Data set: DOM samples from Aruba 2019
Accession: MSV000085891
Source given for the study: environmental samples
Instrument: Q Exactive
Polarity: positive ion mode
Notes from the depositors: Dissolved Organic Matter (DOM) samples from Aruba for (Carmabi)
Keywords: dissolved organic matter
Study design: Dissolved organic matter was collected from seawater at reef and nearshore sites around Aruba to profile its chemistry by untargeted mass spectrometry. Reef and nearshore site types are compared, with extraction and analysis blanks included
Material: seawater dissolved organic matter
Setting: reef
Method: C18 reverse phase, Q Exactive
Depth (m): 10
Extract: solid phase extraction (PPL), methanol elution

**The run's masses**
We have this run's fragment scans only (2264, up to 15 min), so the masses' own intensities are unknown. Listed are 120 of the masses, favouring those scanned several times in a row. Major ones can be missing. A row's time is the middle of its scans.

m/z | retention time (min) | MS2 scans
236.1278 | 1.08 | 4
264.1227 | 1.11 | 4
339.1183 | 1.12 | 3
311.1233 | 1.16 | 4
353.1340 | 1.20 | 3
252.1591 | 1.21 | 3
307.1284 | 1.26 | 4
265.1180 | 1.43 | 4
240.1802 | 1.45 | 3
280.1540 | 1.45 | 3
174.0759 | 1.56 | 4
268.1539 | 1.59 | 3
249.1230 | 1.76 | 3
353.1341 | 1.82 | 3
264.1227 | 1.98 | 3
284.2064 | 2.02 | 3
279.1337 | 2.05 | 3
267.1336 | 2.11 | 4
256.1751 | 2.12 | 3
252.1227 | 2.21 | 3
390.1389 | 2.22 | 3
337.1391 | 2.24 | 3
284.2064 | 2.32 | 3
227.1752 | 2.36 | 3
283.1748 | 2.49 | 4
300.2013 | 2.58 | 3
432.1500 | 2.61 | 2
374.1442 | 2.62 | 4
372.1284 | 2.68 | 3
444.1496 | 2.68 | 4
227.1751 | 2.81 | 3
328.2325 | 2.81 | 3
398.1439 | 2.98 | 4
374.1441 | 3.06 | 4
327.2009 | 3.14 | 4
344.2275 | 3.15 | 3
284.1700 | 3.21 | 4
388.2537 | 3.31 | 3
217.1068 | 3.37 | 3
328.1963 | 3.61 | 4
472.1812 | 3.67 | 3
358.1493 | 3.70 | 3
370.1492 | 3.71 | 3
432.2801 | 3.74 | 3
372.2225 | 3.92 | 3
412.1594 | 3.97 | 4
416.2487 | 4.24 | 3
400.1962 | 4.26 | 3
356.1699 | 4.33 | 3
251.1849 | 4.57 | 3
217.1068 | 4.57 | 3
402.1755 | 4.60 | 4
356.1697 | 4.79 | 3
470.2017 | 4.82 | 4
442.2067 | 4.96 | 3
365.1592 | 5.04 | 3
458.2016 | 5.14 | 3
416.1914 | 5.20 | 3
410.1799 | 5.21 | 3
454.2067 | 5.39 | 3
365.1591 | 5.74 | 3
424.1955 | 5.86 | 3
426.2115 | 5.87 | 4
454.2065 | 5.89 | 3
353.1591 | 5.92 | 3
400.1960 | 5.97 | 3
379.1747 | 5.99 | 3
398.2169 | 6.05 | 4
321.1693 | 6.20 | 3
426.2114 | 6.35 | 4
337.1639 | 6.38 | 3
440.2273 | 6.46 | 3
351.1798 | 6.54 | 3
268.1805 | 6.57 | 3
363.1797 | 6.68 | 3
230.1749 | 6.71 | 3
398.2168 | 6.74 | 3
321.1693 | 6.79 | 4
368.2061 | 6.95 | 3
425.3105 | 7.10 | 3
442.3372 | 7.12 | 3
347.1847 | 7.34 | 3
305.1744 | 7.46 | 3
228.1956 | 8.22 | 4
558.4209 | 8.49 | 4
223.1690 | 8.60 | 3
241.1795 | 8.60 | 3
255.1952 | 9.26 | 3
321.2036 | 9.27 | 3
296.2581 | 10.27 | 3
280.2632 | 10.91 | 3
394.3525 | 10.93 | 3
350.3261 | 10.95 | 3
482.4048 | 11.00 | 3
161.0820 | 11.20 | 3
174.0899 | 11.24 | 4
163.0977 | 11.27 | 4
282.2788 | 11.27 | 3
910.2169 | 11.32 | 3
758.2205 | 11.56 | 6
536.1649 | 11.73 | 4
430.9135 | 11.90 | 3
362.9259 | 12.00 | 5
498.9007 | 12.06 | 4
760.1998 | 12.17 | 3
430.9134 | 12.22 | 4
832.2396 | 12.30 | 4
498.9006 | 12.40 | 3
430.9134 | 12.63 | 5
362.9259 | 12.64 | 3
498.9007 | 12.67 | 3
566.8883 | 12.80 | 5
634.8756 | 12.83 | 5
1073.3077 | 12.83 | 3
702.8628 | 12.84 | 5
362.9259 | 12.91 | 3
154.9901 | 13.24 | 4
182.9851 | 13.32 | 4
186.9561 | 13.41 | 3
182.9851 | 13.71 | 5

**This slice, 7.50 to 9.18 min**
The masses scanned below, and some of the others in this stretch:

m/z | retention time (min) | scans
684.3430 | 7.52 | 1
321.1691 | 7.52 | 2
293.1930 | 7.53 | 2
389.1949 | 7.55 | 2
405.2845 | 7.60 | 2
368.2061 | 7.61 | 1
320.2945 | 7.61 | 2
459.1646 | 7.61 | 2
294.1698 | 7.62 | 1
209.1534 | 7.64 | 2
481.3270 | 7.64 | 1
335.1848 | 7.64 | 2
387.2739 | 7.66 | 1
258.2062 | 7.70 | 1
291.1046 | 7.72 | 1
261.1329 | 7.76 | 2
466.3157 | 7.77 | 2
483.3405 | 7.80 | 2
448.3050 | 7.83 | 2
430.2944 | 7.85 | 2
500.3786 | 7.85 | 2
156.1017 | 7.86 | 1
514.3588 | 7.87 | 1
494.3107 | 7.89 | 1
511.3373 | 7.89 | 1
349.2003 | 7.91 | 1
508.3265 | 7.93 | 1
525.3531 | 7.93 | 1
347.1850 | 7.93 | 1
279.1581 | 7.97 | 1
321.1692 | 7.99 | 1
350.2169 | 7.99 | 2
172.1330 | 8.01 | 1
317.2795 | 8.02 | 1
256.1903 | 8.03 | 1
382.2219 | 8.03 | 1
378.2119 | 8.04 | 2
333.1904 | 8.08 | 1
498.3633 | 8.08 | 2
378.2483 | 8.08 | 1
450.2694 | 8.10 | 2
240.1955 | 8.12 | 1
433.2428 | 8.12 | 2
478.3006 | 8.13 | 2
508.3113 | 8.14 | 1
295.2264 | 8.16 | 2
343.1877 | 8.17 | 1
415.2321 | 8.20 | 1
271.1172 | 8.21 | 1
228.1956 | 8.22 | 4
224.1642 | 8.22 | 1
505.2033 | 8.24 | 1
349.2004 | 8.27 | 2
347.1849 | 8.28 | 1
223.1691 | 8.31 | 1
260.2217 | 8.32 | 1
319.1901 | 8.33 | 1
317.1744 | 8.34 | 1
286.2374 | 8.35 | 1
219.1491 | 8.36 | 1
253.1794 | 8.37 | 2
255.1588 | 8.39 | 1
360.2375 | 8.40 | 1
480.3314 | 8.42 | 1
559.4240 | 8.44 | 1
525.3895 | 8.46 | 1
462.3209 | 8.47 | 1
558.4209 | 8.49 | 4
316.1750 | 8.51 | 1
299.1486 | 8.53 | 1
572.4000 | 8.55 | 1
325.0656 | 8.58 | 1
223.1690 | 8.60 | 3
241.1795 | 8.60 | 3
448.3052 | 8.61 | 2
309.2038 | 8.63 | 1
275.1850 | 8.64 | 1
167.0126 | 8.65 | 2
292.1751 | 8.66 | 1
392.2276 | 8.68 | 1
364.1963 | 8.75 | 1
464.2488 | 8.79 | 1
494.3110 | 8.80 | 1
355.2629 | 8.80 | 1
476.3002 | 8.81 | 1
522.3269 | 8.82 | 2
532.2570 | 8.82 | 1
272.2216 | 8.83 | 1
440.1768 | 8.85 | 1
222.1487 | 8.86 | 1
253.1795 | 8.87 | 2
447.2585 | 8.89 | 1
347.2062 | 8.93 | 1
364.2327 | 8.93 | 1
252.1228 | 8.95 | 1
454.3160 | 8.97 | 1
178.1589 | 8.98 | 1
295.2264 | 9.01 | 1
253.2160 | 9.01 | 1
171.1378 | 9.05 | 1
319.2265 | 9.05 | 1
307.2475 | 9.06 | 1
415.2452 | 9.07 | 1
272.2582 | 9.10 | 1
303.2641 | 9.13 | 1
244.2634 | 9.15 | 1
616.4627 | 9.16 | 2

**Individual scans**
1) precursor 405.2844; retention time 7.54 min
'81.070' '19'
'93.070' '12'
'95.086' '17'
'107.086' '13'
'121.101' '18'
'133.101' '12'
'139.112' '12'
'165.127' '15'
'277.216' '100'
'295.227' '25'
A weak lead: MG 18:1;O3, C21H40O7, [M+H]+. (p = 0.53).
Fragment ions:
81.070 C6H9+
93.070 C7H9+
95.086 C7H11+
107.086 C8H11+
121.101 C9H13+
133.101 C10H13+
139.112 C9H15O+
165.127 C11H17O+
277.216 C18H29O2+
295.227 C18H31O3+

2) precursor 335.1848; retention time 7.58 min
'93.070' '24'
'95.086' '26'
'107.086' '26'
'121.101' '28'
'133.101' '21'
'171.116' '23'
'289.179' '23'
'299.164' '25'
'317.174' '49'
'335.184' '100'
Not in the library, but it fragments like Burrodin (C=C1C(=O)OC2CC(C)C3C(O)CC(=O)C3(C)CC12) offset by +70.0419 = +C4H6O. Ion C19H27O5+, neutral C19H26O5. The scaffold is a hypothesis.
Fragment ions:
93.070 C7H9+
95.086 C7H11+
107.086 C8H11+
121.101 C9H13+
133.101 C10H13+
299.164 C19H23O3+ loss of 2 H2O
317.174 C19H25O4+ loss of H2O
335.184 C19H27O5+ precursor

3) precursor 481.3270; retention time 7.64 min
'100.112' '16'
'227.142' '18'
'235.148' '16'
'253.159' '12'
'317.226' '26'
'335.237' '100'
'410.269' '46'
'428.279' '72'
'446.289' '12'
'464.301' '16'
Composition C26H45N2O6+; not identified further. (p = 1.00). Likely class: Steroids and steroid derivatives.
Fragment ions:
100.112 C6H14N+
235.148 C18H19+
253.159 C18H21O+
317.226 C24H29+
335.237 C24H31O+
410.269 C26H36NO3+
428.279 C26H38NO4+ loss of 2 H2O + NH3
464.301 C26H42NO6+ loss of NH3

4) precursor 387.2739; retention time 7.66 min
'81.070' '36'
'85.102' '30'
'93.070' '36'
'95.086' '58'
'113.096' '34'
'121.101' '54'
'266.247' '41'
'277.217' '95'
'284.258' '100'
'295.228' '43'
Comes out with scan 1, and the two masses fit one molecule, C21H40O7, as [M+H]+ there and [M+H-H2O]+ here. So this ion is probably C21H39O6+.
Fragment ions:
81.070 C6H9+
85.102 C6H13+
93.070 C7H9+
95.086 C7H11+
113.096 C7H13O+
121.101 C9H13+
277.217 C18H29O2+
295.228 C18H31O3+ loss of C3H8O3

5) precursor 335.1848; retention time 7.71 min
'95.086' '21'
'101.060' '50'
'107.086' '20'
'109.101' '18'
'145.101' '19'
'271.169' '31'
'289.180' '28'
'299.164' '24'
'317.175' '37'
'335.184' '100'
Composition C19H27O5+; not identified further. (p = 0.99).
Fragment ions:
95.086 C7H11+
101.060 C5H9O2+
107.086 C8H11+
109.101 C8H13+
145.101 C11H13+ loss of C8H14O5
271.169 C18H23O2+ loss of CH2O2 + H2O
289.180 C18H25O3+ loss of CH2O2
299.164 C19H23O3+ loss of 2 H2O
317.175 C19H25O4+ loss of H2O
335.184 C19H27O5+ precursor

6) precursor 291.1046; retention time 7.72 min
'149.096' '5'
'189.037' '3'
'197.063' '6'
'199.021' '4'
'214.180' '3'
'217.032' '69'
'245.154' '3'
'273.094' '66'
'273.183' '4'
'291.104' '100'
Ion formula probably C16H19O3S+. (p = 0.79).
Fragment ions:
149.096 C10H13O+ loss of C6H6O2S
189.037 C11H9OS+ loss of C5H10O2
197.063 C10H13O2S+ loss of C6H6O
217.032 C12H9O2S+ loss of C4H10O
273.094 C16H17O2S+ loss of H2O
291.104 C16H19O3S+ precursor

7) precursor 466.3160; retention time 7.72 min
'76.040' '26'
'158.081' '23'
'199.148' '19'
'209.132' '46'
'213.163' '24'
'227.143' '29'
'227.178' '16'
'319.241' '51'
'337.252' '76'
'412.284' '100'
glycocholic acid, C26H43NO6, [M+H]+, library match (level 2). SMILES CC(CCC(=O)NCC(=O)O)C1CCC2C3C(O)CC4CC(O)CCC4(C)C3CC(O)C12C.
Fragment ions:
76.040 C2H6NO2+
158.081 C7H12NO3+ (piece *C(C)CCC(=O)NCC(=O)O)
199.148 C15H19+
209.132 C16H17+
213.163 C16H21+
227.143 C16H19O+
412.284 C26H38NO3+ loss of 3 H2O

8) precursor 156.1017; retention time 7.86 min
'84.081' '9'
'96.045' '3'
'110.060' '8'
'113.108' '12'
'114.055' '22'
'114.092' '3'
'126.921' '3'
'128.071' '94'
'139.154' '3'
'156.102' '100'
Composition C8H14NO2+; not identified further. (p = 1.00).
Fragment ions:
84.081 C5H10N+ loss of C3H4O2
110.060 C6H8NO+ loss of C2H6O
114.055 C5H8NO2+ loss of C3H6
128.071 C6H10NO2+ loss of C2H4
156.102 C8H14NO2+ precursor

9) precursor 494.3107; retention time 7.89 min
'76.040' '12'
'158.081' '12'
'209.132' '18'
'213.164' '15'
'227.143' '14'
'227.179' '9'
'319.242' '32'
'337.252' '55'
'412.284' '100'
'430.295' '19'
Composition C27H44NO7+; not identified further. (p = 0.94). Likely class: Steroids and steroid derivatives.
Fragment ions:
76.040 C2H6NO2+
158.081 C7H12NO3+
209.132 C16H17+
213.164 C16H21+
227.143 C16H19O+
319.242 C24H31+
337.252 C24H33O+
412.284 C26H38NO3+
430.295 C26H40NO4+ loss of CH2O2 + H2O

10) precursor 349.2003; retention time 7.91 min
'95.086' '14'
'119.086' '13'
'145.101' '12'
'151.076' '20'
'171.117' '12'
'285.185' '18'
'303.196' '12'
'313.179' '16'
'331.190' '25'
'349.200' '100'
Ion C20H29O5+, likely [M+H]+ of C20H28O5; structure open. (p = 0.88).
Fragment ions:
95.086 C7H11+
119.086 C9H11+
145.101 C11H13+
151.076 C9H11O2+ loss of C11H18O3
171.117 C13H15+ loss of C7H14O5
285.185 C19H25O2+ loss of CH2O2 + H2O
303.196 C19H27O3+ loss of CH2O2
313.179 C20H25O3+ loss of 2 H2O
331.190 C20H27O4+ loss of H2O
349.200 C20H29O5+ precursor

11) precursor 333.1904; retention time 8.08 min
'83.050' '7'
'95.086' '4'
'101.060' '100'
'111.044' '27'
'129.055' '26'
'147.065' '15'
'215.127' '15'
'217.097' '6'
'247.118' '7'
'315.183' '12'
Ion C16H29O7+, likely [M+H]+ of C16H28O7; structure open. (p = 0.95).
Fragment ions:
83.050 C5H7O+
95.086 C7H11+
101.060 C5H9O2+
111.044 C6H7O2+
129.055 C6H9O3+
147.065 C6H11O4+ loss of C10H18O3
215.127 C11H19O4+ loss of C5H10O3
247.118 C11H19O6+ loss of C5H10O

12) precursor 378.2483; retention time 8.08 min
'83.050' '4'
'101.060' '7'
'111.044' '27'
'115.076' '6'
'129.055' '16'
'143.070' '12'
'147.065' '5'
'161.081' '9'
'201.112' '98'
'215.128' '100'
Ion C18H36NO7+, likely [M+NH4]+ of C18H32O7; structure open. (p = 0.97).
Fragment ions:
83.050 C5H7O+
101.060 C5H9O2+
111.044 C6H7O2+
115.076 C6H11O2+
129.055 C6H9O3+
143.070 C7H11O3+
147.065 C6H11O4+
161.081 C7H13O4+
201.112 C10H17O4+ loss of C8H19NO3
215.128 C11H19O4+ loss of C7H17NO3

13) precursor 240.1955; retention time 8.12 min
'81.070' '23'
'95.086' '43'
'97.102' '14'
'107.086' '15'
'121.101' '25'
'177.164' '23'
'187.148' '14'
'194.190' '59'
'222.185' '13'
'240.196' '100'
Composition C14H26NO2+; not identified further. (p = 1.00).
Fragment ions:
81.070 C6H9+ loss of C8H17NO2
95.086 C7H11+ loss of C7H15NO2
97.102 C7H13+ loss of C7H13NO2
107.086 C8H11+ loss of C6H15NO2
121.101 C9H13+ loss of C5H13NO2
177.164 C13H21+ loss of CH5NO2
187.148 C14H19+ loss of 2 H2O + NH3
194.190 C13H24N+ loss of CH2O2
222.185 C14H24NO+ loss of H2O
240.196 C14H26NO2+ precursor

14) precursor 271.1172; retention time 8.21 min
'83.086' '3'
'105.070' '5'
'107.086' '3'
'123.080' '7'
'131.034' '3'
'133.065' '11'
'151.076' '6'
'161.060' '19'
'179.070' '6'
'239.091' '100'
Ion C13H19O6+, likely [M+H]+ of C13H18O6; structure open. (p = 0.98).
Fragment ions:
105.070 C8H9+ loss of C5H10O6
123.080 C8H11O+ loss of C5H8O5
133.065 C9H9O+ loss of C4H10O5
151.076 C9H11O2+ loss of C4H8O4
161.060 C10H9O2+
179.070 C10H11O3+ loss of C3H8O3
239.091 C12H15O5+ loss of CH4O

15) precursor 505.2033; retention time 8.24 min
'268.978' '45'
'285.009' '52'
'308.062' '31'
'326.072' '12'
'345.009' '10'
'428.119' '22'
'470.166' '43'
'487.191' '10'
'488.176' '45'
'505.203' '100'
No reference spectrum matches. Formula candidates: C21H33N2O12+, score 0.54. Assuming C21H33N2O12+: fragment formulas: 488.176 C21H30NO12+, 470.166 C21H28NO11+, 428.119 C18H22NO11+, 326.072 C10H16NO11+, 308.062 C10H14NO10+, 285.009 C7H9O12+. Precursor loses H2O + NH3 to 470.166.

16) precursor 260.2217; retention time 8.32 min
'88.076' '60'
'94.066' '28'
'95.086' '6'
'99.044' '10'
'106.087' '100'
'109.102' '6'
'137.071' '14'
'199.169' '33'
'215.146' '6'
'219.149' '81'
Ion C14H30NO3+, likely [M+H]+ of C14H29NO3; structure open. (p = 0.90). Likely class: Fatty Acyls.
Fragment ions:
88.076 C4H10NO+ loss of C10H20O2
94.066 C6H8N+
95.086 C7H11+
99.044 C5H7O2+
106.087 C4H12NO2+ loss of C10H18O
109.102 C8H13+
199.169 C12H23O2+ loss of C2H7NO
Chance of each structure for C14H29NO3 [M+H]+:
N,N-bis(2-hydroxyethyl)decanamide, CCCCCCCCCC(=O)N(CCO)CCO (0.43)
none of these (0.57)

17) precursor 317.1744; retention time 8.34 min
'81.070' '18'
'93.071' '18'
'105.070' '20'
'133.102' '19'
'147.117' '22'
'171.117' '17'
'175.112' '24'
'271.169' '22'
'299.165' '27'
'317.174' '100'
Composition C19H25O4+; not identified further. (p = 0.99).
Fragment ions:
81.070 C6H9+
93.071 C7H9+
105.070 C8H9+
133.102 C10H13+ loss of C9H12O4
147.117 C11H15+ loss of C8H10O4
171.117 C13H15+ loss of C6H10O4
175.112 C12H15O+ loss of C7H10O3
271.169 C18H23O2+ loss of CH2O2
299.165 C19H23O3+ loss of H2O
317.174 C19H25O4+ precursor

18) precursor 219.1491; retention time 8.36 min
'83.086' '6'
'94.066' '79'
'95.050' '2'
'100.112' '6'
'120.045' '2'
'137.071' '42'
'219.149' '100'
Composition C13H19N2O+; not identified further. (p = 1.00). Likely class: Benzene and substituted derivatives.
Fragment ions:
83.086 C6H11+ loss of C7H8N2O
94.066 C6H8N+ loss of C7H11NO
100.112 C6H14N+ loss of C7H5NO
137.071 C7H9N2O+ loss of C6H10
219.149 C13H19N2O+ precursor

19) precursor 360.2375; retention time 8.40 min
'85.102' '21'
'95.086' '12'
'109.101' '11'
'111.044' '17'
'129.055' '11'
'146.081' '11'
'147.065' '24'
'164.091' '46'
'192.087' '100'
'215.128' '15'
Ion C18H34NO6+, likely [M+H]+ of C18H33NO6; structure open. (p = 0.71).
Fragment ions:
85.102 C6H13+
95.086 C7H11+
109.101 C8H13+
111.044 C6H7O2+
129.055 C6H9O3+
146.081 C6H12NO3+
147.065 C6H11O4+
164.091 C6H14NO4+ loss of C12H20O2
192.087 C7H14NO5+ loss of C11H20O
215.128 C11H19O4+ loss of C7H15NO2

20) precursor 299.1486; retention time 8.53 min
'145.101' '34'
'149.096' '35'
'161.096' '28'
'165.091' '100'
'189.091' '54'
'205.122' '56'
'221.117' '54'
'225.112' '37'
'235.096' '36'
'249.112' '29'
Ion C15H23O6+, likely [M+H]+ of C15H22O6; structure open. (p = 0.97).
Fragment ions:
145.101 C11H13+ loss of C4H10O6
149.096 C10H13O+ loss of C5H10O5
161.096 C11H13O+ loss of C4H10O5
165.091 C10H13O2+ loss of C5H10O4
189.091 C12H13O2+
205.122 C13H17O2+ loss of C2H6O4
221.117 C13H17O3+ loss of C2H6O3
225.112 C12H17O4+ loss of C3H6O2
235.096 C13H15O4+
249.112 C14H17O4+

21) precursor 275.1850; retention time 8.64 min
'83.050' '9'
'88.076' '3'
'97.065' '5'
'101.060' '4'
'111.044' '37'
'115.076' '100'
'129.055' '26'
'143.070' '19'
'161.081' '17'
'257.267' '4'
Ion C14H27O5+, likely [M+H]+ of C14H26O5; structure open. (p = 0.95).
Fragment ions:
83.050 C5H7O+ loss of C9H20O4
97.065 C6H9O+ loss of C8H18O4
101.060 C5H9O2+ loss of C9H18O3
111.044 C6H7O2+
115.076 C6H11O2+ loss of C8H16O3
129.055 C6H9O3+ loss of C8H18O2
143.070 C7H11O3+ loss of C7H16O2
161.081 C7H13O4+ loss of C7H14O

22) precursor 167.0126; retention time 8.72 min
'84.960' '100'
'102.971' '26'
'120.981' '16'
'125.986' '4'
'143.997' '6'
Likely inorganic or metal-containing ion. (p = 0.80)

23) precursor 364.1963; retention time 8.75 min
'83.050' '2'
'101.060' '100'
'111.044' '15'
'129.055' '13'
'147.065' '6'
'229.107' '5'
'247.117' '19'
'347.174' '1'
Ion C16H30NO8+, likely [M+NH4]+ of C16H26O8; structure open. (p = 0.88).
Fragment ions:
101.060 C5H9O2+
111.044 C6H7O2+
129.055 C6H9O3+
147.065 C6H11O4+
229.107 C11H17O5+ loss of C5H13NO3
247.117 C11H19O6+ loss of C5H11NO2
Chance of each structure for C16H26O8 [M+NH4]+:
6-[4-(5-carboxypentanoyloxy)butoxy]-6-oxohexanoic acid, O=C(O)CCCCC(=O)OCCCCOC(=O)CCCCC(=O)O (0.11)
O=C(O)CCCCOC(=O)CCCCC(=O)OCCCCC(=O)O (in silico) (0.05)
none of these (0.84)

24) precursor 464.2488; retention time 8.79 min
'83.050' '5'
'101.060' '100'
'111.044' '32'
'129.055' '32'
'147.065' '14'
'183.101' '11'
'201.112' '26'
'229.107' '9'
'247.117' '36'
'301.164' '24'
Ion C21H38NO10+, likely [M+NH4]+ of C21H34O10; structure open. (p = 0.98).
Fragment ions:
83.050 C5H7O+
101.060 C5H9O2+
111.044 C6H7O2+
129.055 C6H9O3+
147.065 C6H11O4+
183.101 C10H15O3+
201.112 C10H17O4+
229.107 C11H17O5+
247.117 C11H19O6+
301.164 C15H25O6+ loss of C6H13NO4

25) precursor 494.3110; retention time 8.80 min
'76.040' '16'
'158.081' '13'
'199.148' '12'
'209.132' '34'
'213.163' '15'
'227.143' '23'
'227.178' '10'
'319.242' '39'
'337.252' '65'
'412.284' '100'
Ion C27H44NO7+, likely [M+H]+ of C27H43NO7; structure open. (p = 0.88). Likely class: Steroids and steroid derivatives.
Fragment ions:
76.040 C2H6NO2+
158.081 C7H12NO3+
199.148 C15H19+
209.132 C16H17+
213.163 C16H21+
227.143 C16H19O+
319.242 C24H31+
337.252 C24H33O+
412.284 C26H38NO3+
Chance of each structure for C27H43NO7 [M+H]+:
CC(CCC(=O)NCC(=O)O)C1CCC2C3C(O)CC4CC(OC=O)CCC4(C)C3CC(O)C12C (in silico) (0.07)
CC(CCC(=O)NCC(=O)O)C1CCC2C3C(OC=O)CC4CC(O)CCC4(C)C3CC(O)C12C (in silico) (0.03)
none of these (0.90)

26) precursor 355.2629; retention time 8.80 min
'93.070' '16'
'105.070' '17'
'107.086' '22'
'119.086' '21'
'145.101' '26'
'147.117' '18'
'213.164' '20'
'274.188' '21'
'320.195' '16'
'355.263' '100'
Composition C24H35O2+; not identified further. (p = 1.00).
Fragment ions:
93.070 C7H9+
105.070 C8H9+
107.086 C8H11+
119.086 C9H11+
145.101 C11H13+
147.117 C11H15+
213.164 C16H21+ loss of C8H14O2
355.263 C24H35O2+ precursor

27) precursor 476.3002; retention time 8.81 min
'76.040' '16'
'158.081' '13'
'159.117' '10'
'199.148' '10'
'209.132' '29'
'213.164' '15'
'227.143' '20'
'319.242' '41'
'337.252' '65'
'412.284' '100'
Comes out with scan 25, and the two masses fit one molecule, C27H43NO7, as [M+H]+ there and [M+H-H2O]+ here. So this ion is probably C27H42NO6+.
Fragment ions:
76.040 C2H6NO2+
158.081 C7H12NO3+
159.117 C12H15+
199.148 C15H19+
209.132 C16H17+
213.164 C16H21+
227.143 C16H19O+
319.242 C24H31+
337.252 C24H33O+ loss of C3H9NO5
412.284 C26H38NO3+ loss of CH2O2 + H2O

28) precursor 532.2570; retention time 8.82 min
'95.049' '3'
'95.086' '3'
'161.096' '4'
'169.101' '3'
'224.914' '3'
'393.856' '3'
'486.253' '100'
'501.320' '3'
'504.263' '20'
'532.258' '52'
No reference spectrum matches. Formula candidates: C25H42NO9S+, score 0.73; C28H39ClN3O5+, score 0.20. Assuming C25H42NO9S+: fragment formulas: 504.263 C24H42NO8S+, 486.253 C24H40NO7S+. Precursor loses CO to 504.263, CH2O2 to 486.253.

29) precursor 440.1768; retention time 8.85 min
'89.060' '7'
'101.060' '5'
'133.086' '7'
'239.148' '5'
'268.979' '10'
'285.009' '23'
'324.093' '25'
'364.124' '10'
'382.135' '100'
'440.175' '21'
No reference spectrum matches. No formula scored well. Small ions: 133.086 C6H13O3+, 101.060 C5H9O2+, 89.060 C4H9O2+.

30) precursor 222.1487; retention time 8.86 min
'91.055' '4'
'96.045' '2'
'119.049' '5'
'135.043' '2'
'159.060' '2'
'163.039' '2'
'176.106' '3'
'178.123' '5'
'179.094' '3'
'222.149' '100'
Composition C13H20NO2+; not identified further.

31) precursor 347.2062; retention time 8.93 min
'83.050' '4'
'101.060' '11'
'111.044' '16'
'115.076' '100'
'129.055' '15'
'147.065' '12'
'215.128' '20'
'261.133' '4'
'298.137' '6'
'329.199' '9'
Ion C17H31O7+, likely [M+H]+ of C17H30O7; structure open. (p = 0.86).
Fragment ions:
101.060 C5H9O2+
111.044 C6H7O2+
115.076 C6H11O2+
129.055 C6H9O3+
147.065 C6H11O4+
215.128 C11H19O4+ loss of C6H12O3

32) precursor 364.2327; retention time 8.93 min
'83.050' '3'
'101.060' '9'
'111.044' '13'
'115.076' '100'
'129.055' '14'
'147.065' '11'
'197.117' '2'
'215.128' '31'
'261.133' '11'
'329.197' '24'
Elutes with scan 31, and together they fit one molecule, C17H30O7, as [M+H]+ there and [M+NH4]+ here. The ion is then C17H34NO7+.
Fragment ions:
101.060 C5H9O2+
111.044 C6H7O2+
115.076 C6H11O2+
129.055 C6H9O3+
147.065 C6H11O4+
215.128 C11H19O4+ loss of C6H15NO3
261.133 C12H21O6+ loss of C5H13NO
329.197 C17H29O6+ loss of H2O + NH3

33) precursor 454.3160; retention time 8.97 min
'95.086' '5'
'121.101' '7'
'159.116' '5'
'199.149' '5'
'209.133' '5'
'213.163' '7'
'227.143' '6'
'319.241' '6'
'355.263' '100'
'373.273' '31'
Level 3: related to the [M+H]+ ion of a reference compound, CC(CCC(=O)O)C1CCC2C3C(O)CC4CC(NCC(=O)O)CCC4(C)C3CC(O)C12C, with -C (-12.0000 Da). That gives C25H43NO6 ([M+H]+). The scaffold is a hypothesis.
Fragment ions:
95.086 C7H11+
121.101 C9H13+
159.116 C12H15+
199.149 C15H19+
209.133 C16H17+
213.163 C16H21+
227.143 C16H19O+
355.263 C24H35O2+
373.273 C24H37O3+

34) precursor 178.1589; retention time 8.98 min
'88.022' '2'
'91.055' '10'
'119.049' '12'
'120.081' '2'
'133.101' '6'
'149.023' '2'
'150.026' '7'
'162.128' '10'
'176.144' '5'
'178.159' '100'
Composition C12H20N+; not identified further. A better scan would help confirm this. (p = 0.96).
Fragment ions:
91.055 C7H7+ loss of C5H13N
120.081 C8H10N+ loss of C4H10
133.101 C10H13+ loss of C2H7N
162.128 C11H16N+ loss of CH4
178.159 C12H20N+ precursor

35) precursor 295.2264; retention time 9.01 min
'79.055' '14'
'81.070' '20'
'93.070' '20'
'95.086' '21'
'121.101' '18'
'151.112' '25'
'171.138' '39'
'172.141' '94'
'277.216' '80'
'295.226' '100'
Composition C18H31O3+; not identified further. (p = 1.00).
Fragment ions:
79.055 C6H7+
81.070 C6H9+
93.070 C7H9+
95.086 C7H11+
121.101 C9H13+ loss of C9H18O3
151.112 C10H15O+ loss of C8H16O2
171.138 C10H19O2+ loss of C8H12O
277.216 C18H29O2+ loss of H2O
295.226 C18H31O3+ precursor

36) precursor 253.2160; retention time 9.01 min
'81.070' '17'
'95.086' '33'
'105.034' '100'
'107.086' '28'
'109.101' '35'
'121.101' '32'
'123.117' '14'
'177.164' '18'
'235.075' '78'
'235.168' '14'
Composition C16H29O2+; not identified further. (p = 0.98).
Fragment ions:
81.070 C6H9+ loss of C10H20O2
95.086 C7H11+ loss of C9H18O2
107.086 C8H11+ loss of C8H18O2
109.101 C8H13+ loss of C8H16O2
121.101 C9H13+ loss of C7H16O2
123.117 C9H15+ loss of C7H14O2
177.164 C13H21+ loss of C3H8O2

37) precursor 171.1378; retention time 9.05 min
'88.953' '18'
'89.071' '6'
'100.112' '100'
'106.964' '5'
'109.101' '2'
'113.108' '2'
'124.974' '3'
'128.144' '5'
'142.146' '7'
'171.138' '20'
Ion C10H19O2+, likely [M+H]+ of C10H18O2; structure open. Much of the strong signal is not assigned to this ion.

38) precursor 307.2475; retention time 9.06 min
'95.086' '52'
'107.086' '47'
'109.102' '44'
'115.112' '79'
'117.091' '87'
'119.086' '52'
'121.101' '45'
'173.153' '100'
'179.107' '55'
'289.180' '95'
Ion C16H35O5+, likely [M+H]+ of C16H34O5; structure open. (p = 0.96). Likely class: Organooxygen compounds.
Fragment ions:
95.086 C7H11+
107.086 C8H11+
109.102 C8H13+
115.112 C7H15O+ loss of C9H20O4
117.091 C6H13O2+ loss of C10H22O3
119.086 C9H11+
121.101 C9H13+
173.153 C10H21O2+ loss of C6H14O3
Chance of each structure for C16H34O5 [M+H]+:
CCCCOCC(C)OCC(C)OCC(C)OCC(C)O (0.09)
2-[2-[2-(2-butoxypropoxy)propoxy]propoxy]propan-1-ol, CCCCOC(C)COC(C)COC(C)COC(C)CO (0.03)
none of these (0.88)

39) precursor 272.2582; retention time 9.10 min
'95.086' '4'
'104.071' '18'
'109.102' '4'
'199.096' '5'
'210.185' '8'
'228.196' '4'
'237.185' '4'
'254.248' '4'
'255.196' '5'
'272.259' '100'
Composition C16H34NO2+; not identified further. (p = 1.00).
Fragment ions:
95.086 C7H11+
104.071 C4H10NO2+ loss of C12H24
109.102 C8H13+
210.185 C13H24NO+
228.196 C13H26NO2+ loss of C3H8
254.248 C16H32NO+ loss of H2O
272.259 C16H34NO2+ precursor

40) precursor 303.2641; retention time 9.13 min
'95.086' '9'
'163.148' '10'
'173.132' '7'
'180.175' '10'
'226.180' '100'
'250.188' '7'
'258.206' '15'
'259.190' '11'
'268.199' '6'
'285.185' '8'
Ion formula probably C16H35N2O3+. (p = 0.60).
Fragment ions:
95.086 C7H11+
163.148 C12H19+
226.180 C13H24NO2+
258.206 C14H28NO3+ loss of C2H7N

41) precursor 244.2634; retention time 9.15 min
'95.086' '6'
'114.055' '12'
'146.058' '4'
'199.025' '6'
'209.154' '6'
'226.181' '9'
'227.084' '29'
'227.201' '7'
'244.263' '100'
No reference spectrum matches. No formula scored well.

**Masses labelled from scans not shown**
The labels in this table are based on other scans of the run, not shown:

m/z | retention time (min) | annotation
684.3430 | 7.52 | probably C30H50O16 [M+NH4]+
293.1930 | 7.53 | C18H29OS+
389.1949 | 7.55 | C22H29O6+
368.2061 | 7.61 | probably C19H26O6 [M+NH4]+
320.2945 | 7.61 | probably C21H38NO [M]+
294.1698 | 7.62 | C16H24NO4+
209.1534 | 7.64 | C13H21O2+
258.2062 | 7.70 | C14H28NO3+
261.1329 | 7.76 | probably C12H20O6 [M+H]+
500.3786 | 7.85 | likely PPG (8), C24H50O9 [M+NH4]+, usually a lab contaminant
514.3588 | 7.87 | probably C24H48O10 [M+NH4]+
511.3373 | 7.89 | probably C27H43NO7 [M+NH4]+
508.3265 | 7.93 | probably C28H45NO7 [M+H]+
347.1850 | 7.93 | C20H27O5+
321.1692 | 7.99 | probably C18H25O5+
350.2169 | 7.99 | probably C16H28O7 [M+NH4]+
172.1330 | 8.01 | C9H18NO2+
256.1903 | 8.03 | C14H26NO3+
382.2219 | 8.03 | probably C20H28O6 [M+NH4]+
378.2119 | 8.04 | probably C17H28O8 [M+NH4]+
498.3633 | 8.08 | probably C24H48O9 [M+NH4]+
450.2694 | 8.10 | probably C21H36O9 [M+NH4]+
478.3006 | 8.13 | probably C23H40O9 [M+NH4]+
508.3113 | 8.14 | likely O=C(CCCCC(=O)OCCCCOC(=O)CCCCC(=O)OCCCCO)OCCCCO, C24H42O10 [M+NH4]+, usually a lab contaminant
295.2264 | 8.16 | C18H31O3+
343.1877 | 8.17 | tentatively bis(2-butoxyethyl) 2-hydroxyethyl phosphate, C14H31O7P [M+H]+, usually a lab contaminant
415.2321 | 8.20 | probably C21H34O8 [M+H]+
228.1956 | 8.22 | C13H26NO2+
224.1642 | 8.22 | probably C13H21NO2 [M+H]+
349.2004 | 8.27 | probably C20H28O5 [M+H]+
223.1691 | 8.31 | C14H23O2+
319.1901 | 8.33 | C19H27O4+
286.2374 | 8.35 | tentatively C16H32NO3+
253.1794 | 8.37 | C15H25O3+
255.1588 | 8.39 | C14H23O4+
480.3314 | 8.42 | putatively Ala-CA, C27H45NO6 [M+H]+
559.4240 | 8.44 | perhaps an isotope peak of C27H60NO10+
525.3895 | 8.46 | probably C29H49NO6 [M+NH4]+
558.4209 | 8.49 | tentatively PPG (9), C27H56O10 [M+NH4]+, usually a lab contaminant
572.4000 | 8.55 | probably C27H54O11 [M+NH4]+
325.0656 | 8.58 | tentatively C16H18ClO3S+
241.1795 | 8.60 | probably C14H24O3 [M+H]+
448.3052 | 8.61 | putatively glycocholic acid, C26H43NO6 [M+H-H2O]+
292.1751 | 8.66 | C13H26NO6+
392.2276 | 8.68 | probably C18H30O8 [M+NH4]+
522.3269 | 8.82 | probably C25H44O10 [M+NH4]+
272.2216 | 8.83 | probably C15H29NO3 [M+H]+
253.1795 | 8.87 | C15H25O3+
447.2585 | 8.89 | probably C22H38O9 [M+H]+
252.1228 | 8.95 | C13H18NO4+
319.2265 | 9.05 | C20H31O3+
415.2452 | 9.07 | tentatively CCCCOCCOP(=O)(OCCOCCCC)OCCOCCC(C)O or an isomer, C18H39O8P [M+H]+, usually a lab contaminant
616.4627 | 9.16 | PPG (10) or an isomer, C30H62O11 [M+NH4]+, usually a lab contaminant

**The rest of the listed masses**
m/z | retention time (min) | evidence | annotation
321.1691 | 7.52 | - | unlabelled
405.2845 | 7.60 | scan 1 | tentatively MG 18:1;O3, C21H40O7 [M+H]+
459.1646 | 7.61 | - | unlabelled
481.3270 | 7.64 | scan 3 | C26H45N2O6+
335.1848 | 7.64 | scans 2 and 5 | C19H27O5+
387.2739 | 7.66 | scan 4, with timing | probably [M+H-H2O]+ of the molecule that gives 405.2845 (tentatively MG 18:1;O3)
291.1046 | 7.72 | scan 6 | tentatively C16H19O3S+
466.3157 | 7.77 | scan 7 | putatively glycocholic acid, C26H43NO6 [M+H]+
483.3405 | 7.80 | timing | probably [M+NH4]+ of the molecule that gives 466.3157 (putatively glycocholic acid)
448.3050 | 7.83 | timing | probably [M+H-H2O]+ of the molecule that gives 466.3157 (putatively glycocholic acid)
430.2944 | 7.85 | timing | probably [M+H-2H2O]+ of the molecule that gives 466.3157 (putatively glycocholic acid)
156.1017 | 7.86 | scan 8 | C8H14NO2+
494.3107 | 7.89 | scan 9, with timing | probably [M+H]+ of the molecule that gives 511.3373 (C27H43NO7)
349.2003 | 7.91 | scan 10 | probably C20H28O5 [M+H]+
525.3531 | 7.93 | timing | probably [M+NH4]+ of the molecule that gives 508.3265 (C28H45NO7)
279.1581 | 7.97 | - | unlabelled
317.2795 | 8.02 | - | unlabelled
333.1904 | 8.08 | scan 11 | probably C16H28O7 [M+H]+
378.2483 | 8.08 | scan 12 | probably C18H32O7 [M+NH4]+
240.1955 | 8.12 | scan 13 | C14H26NO2+
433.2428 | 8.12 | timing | probably [M+H]+ of the molecule that gives 450.2694 (C21H36O9)
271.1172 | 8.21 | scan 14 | probably C13H18O6 [M+H]+
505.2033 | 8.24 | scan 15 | unlabelled
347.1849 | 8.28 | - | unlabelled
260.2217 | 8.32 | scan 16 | probably C14H29NO3 [M+H]+
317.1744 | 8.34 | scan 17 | C19H25O4+
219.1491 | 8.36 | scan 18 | C13H19N2O+
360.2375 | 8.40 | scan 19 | probably C18H33NO6 [M+H]+
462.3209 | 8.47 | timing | probably [M+H-H2O]+ of the molecule that gives 480.3314 (putatively Ala-CA)
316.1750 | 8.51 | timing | probably [M+NH4]+ of the molecule that gives 299.1486 (C15H22O6)
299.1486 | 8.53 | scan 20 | probably C15H22O6 [M+H]+
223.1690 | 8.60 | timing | probably [M+H-H2O]+ of the molecule that gives 241.1795 (C14H24O3)
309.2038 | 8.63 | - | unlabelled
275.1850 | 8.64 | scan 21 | probably C14H26O5 [M+H]+
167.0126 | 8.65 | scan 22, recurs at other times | probably an inorganic or metal-containing ion (perhaps background, or a peak's tail)
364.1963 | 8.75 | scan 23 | probably C16H26O8 [M+NH4]+
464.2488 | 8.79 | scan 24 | probably C21H34O10 [M+NH4]+
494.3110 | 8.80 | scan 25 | probably C27H43NO7 [M+H]+
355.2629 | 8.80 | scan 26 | C24H35O2+
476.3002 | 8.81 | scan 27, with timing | probably [M+H-H2O]+ of the molecule that gives 494.3110 (C27H43NO7)
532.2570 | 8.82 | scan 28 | unlabelled
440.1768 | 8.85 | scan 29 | unlabelled
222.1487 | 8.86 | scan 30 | probably C13H20NO2+
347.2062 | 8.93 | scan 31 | probably C17H30O7 [M+H]+
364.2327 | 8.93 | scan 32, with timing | probably [M+NH4]+ of the molecule that gives 347.2062 (C17H30O7)
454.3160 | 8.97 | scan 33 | probably C25H43NO6 [M+H]+
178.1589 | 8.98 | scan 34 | probably C12H20N+
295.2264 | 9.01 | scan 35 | C18H31O3+
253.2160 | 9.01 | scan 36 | C16H29O2+
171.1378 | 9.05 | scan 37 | probably C10H18O2 [M+H]+ (the spectrum may be mixed)
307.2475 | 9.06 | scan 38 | probably C16H34O5 [M+H]+
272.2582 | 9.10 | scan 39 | C16H34NO2+
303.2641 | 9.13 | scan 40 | tentatively C16H35N2O3+
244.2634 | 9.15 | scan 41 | unlabelled

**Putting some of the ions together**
- At 7.60 min, 2 masses probably come from one molecule, tentatively MG 18:1;O3 (C21H40O7): 405.2845 [M+H]+ and 387.2739 [M+H-H2O]+.
- At 7.77 min, 4 masses probably come from one molecule, putatively glycocholic acid (C26H43NO6): 466.3157 [M+H]+, 483.3405 [M+NH4]+, 448.3050 [M+H-H2O]+ and 430.2944 [M+H-2H2O]+.
- At 7.89 min, 2 masses probably come from one molecule, C27H43NO7: 511.3373 [M+NH4]+ and 494.3107 [M+H]+.
- At 7.93 min, 2 masses probably come from one molecule, C28H45NO7: 508.3265 [M+H]+ and 525.3531 [M+NH4]+.
- At 8.10 min, 2 masses probably come from one molecule, C21H36O9: 450.2694 [M+NH4]+ and 433.2428 [M+H]+.
- At 8.42 min, 2 masses probably come from one molecule, putatively Ala-CA (C27H45NO6): 480.3314 [M+H]+ and 462.3209 [M+H-H2O]+.
- At 8.53 min, 2 masses probably come from one molecule, C15H22O6: 299.1486 [M+H]+ and 316.1750 [M+NH4]+.
- At 8.60 min, 2 masses probably come from one molecule, C14H24O3: 241.1795 [M+H]+ and 223.1690 [M+H-H2O]+.
- At 8.80 min, 2 masses probably come from one molecule, C27H43NO7: 494.3110 [M+H]+ and 476.3002 [M+H-H2O]+.
- At 8.93 min, 2 masses probably come from one molecule, C17H30O7: 347.2062 [M+H]+ and 364.2327 [M+NH4]+.